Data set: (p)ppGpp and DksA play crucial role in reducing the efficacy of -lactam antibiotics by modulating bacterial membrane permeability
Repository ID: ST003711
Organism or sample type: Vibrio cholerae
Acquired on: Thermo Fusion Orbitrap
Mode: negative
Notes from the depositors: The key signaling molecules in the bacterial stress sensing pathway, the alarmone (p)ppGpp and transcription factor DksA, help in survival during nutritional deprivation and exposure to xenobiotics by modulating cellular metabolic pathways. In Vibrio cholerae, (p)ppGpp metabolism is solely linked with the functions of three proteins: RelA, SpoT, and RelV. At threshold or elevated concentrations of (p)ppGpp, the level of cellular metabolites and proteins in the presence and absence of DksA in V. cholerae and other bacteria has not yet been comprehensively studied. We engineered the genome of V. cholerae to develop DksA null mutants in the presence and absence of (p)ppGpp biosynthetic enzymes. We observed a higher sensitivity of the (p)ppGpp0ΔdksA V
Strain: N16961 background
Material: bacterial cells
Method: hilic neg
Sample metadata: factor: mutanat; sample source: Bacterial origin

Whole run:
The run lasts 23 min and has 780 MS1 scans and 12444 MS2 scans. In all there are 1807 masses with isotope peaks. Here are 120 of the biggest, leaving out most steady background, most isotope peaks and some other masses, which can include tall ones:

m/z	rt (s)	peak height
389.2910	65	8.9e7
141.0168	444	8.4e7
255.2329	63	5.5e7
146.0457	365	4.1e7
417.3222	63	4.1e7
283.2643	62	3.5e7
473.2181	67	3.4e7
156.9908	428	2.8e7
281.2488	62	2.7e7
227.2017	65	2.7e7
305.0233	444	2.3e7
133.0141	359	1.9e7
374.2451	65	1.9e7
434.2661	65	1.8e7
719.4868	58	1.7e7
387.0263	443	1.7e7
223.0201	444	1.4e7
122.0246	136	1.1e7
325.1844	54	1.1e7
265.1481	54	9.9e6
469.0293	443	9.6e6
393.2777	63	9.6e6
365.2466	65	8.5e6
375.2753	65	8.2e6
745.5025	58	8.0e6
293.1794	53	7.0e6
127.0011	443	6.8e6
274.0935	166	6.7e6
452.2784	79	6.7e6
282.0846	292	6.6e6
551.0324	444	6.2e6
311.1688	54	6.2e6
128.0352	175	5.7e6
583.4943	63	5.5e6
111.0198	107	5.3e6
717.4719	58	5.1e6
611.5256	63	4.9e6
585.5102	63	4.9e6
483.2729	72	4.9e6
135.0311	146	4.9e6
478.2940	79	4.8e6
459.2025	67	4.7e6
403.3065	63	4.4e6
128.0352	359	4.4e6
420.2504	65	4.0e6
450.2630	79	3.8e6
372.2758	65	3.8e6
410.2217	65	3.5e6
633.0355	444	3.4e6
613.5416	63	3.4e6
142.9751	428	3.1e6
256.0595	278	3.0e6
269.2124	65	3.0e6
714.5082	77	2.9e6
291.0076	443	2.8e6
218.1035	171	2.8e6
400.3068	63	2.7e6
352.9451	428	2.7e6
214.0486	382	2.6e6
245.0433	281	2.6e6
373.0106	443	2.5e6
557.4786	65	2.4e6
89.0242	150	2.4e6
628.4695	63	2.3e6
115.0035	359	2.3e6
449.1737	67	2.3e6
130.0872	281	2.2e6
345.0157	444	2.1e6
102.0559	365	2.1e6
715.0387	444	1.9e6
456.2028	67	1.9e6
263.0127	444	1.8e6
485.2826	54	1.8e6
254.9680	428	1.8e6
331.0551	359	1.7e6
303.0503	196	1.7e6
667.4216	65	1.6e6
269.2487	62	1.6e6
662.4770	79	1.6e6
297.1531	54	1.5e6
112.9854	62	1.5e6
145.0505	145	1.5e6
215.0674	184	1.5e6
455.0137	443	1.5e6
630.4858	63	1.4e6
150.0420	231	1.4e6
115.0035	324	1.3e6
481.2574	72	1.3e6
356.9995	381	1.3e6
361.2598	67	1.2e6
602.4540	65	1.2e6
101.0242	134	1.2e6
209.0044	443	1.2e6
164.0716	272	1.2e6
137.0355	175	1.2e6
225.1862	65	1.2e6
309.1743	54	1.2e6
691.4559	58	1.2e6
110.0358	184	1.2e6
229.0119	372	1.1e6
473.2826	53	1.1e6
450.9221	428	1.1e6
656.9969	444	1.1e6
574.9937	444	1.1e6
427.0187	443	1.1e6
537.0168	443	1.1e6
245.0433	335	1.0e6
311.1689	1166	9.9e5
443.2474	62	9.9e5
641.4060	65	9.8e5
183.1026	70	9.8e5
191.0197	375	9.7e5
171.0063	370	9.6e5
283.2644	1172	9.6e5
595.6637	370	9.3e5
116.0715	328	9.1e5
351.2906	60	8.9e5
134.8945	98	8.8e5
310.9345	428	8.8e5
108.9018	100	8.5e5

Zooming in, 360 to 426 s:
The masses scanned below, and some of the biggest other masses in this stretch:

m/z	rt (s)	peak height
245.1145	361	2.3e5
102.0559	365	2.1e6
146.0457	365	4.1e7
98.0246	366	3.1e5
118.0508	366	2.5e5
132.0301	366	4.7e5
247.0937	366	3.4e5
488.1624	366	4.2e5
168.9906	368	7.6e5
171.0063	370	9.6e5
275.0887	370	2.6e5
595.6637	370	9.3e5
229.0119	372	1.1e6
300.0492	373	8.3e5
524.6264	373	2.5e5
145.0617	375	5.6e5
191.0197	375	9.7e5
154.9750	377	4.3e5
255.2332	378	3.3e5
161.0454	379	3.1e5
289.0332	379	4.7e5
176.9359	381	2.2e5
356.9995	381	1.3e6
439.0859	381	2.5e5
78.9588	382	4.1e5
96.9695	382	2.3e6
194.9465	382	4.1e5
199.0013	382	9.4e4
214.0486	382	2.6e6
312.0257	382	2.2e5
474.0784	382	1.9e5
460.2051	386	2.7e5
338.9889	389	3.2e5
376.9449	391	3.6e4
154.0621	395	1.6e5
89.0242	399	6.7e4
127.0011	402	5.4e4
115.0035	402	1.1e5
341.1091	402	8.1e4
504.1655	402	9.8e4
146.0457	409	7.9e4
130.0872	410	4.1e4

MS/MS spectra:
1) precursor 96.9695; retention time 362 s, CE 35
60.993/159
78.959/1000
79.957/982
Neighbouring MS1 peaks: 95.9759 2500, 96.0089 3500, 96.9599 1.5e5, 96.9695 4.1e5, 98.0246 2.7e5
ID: Neutral losses: H2O to 78.959, HCl to 60.993. No formula scored well. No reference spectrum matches.

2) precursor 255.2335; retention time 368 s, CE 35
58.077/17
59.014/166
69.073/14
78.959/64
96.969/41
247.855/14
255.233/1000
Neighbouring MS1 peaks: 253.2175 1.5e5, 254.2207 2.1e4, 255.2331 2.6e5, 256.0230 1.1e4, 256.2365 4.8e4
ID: The ion is C16H31O2-. A better scan would help confirm this.
Chance of each structure for C16H32O2 [M-H]-:
tetradecan-2-yl acetate, CCCCCCCCCCCCC(C)OC(C)=O 5%
Tetradecyl acetate, CCCCCCCCCCCCCCOC(C)=O 4%
tetradecan-6-yl acetate, CCCCCCCCC(CCCCC)OC(C)=O 3%
tetradecan-7-yl acetate, CCCCCCCC(CCCCCC)OC(C)=O 3%
other 85%
Peak formulas, by exact mass:
255.233 = precursor
59.014 = C2H3O2-

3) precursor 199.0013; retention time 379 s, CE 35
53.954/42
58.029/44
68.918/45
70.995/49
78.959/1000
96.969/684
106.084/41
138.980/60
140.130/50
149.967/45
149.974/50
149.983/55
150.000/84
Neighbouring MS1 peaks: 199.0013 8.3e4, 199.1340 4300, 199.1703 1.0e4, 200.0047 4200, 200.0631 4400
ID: Likely formula C4H9O7P ([M-H]-, ion C4H8O7P-). A better scan would help confirm this.
Chance of each structure for C4H9O7P [M-H]-:
Erythrose 4-phosphate, O=CC(O)C(O)COP(=O)(O)O 23%
Erythrose-4-phosphate, O=C(CO)C(O)COP(=O)(O)O 10%
Erythrulose 1-phosphate, O=C(COP(=O)(O)O)C(O)CO 5%
other 62%
Peak formulas, by exact mass:
138.980 = C2H4O5P- (C2H4O2 lost)
96.969 = H2O4P-
78.959 = O3P-

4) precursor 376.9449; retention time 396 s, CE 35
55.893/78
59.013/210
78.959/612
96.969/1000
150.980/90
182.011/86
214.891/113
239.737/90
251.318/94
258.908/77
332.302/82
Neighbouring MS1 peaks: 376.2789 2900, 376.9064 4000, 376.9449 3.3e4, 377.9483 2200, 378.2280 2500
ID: Likely inorganic or metal-containing ion.

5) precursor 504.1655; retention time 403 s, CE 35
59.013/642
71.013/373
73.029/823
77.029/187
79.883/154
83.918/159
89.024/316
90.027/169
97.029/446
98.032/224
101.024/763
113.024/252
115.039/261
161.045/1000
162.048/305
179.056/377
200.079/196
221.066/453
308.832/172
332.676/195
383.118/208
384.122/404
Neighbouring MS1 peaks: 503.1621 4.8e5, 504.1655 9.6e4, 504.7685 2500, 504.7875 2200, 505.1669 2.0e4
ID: The ion is C18H31O16-. What was isolated is the M+1 isotope of that ion.

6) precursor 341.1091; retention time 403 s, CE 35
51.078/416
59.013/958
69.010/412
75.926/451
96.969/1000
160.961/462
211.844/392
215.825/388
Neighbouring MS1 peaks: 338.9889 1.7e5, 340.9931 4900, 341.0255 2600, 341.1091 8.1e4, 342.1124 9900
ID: Tentative composition C12H21O11-. Some main peaks are unassigned, so the spectrum may be mixed.

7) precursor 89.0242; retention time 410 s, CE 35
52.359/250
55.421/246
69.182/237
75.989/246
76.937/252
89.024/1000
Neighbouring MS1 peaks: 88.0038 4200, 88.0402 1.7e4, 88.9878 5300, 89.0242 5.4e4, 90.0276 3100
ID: Tentative composition C3H5O3-. A better scan would help confirm this. Some main peaks are unassigned, so the spectrum may be mixed.

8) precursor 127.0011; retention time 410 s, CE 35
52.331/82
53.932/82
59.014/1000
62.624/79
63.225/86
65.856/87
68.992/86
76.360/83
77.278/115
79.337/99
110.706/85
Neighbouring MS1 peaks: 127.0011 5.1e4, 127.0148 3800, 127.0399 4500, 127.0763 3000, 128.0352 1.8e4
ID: Tentative composition C3H4NaO4-. This ion alone may not settle the call.
Peak formulas, by exact mass:
59.014 = C2H3O2- (CHNaO2 lost)

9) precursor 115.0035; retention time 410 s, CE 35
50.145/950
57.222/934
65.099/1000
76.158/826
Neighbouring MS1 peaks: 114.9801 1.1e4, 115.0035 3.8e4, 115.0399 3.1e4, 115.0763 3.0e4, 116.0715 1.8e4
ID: The ion is C4H3O4-. A better scan would help confirm this. Some main peaks are unassigned, so the spectrum may be mixed. The spectrum may be mixed.

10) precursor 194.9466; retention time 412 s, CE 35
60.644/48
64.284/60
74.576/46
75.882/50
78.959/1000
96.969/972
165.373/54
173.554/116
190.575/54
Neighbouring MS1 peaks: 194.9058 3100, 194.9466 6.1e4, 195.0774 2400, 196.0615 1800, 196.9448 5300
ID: Likely inorganic or metal-containing ion. A better scan would help confirm this.

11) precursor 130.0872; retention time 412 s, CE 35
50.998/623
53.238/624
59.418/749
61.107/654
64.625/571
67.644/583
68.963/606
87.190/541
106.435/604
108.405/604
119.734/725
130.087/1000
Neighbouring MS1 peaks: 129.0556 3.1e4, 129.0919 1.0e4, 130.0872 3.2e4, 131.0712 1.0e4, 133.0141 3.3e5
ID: Tentative composition C6H12NO2-. A better scan would help confirm this. Some main peaks are unassigned, so the spectrum may be mixed.

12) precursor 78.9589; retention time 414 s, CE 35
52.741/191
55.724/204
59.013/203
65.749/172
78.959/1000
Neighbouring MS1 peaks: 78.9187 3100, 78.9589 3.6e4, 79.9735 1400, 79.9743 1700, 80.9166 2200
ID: The ion is O3P-. May be an in-source fragment.

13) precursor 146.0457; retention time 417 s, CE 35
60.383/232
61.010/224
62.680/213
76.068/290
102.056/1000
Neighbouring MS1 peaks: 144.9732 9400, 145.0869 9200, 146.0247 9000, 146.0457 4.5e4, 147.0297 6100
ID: Likely formula C5H9NO4 ([M-H]-, ion C5H8NO4-).
Chance of each structure for C5H9NO4 [M-H]-:
glutamic acid, NC(CCC(=O)O)C(=O)O 26%
threo-beta-Methylaspartic acid, CC(C(=O)O)C(N)C(=O)O 6%
3-Aminopentanedioic acid, NC(CC(=O)O)CC(=O)O 6%
other 62%
Peak formulas, by exact mass:
102.056 = C4H8NO2- (CO2 lost)

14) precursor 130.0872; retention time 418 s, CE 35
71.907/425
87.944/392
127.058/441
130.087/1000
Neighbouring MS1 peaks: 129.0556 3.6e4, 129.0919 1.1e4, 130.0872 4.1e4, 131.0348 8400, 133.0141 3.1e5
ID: Tentative composition C6H12NO2-. Some main peaks are unassigned, so the spectrum may be mixed.

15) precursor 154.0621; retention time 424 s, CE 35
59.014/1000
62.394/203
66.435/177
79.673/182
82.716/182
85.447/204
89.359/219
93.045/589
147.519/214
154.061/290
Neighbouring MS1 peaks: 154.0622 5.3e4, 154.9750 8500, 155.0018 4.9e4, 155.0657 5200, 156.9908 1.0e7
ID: Likely formula C6H9N3O2 ([M-H]-, ion C6H8N3O2-).
Peak formulas, by exact mass:
154.061 = precursor
93.045 = C5H5N2- (CH3NO2 lost)
59.014 = C2H3O2- (C4H5N3 lost)

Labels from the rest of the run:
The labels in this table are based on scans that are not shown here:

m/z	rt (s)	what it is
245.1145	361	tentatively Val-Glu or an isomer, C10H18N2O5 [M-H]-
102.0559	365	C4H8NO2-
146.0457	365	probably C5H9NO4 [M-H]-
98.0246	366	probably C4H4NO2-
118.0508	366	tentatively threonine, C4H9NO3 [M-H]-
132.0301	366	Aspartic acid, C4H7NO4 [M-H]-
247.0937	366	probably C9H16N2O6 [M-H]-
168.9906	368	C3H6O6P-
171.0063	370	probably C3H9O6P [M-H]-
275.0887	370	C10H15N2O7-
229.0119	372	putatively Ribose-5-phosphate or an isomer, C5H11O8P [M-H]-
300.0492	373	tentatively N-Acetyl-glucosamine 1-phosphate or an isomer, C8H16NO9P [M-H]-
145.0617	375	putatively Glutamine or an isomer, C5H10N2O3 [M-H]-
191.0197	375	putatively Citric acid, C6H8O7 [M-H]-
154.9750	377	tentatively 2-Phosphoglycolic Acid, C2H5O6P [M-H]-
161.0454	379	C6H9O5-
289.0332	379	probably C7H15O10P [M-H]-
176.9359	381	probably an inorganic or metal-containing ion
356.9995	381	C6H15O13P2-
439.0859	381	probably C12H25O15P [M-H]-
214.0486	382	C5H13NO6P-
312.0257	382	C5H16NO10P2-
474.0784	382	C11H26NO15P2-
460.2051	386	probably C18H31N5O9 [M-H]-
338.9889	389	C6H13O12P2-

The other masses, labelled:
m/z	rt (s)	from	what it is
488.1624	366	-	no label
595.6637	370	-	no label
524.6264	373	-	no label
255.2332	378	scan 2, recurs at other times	probably C16H31O2- (perhaps background, or a peak's tail)
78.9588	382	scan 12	probably O3P-
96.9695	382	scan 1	no label
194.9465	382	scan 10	probably an inorganic or metal-containing ion
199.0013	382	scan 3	probably C4H9O7P [M-H]-
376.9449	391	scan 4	probably an inorganic or metal-containing ion
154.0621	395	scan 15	probably C6H9N3O2 [M-H]-
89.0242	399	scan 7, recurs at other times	tentatively C3H5O3- (the spectrum may be mixed) (perhaps background, or a peak's tail)
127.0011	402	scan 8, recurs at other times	tentatively C3H4NaO4- (perhaps background, or a peak's tail)
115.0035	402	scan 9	probably C4H3O4- (the spectrum may be mixed)
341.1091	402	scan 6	tentatively C12H21O11- (the spectrum may be mixed)
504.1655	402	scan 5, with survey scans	probably an isotope peak of 503.1621
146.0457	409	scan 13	probably C5H9NO4 [M-H]-
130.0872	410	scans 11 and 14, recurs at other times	tentatively C6H12NO2- (the spectrum may be mixed) (perhaps background, or a peak's tail)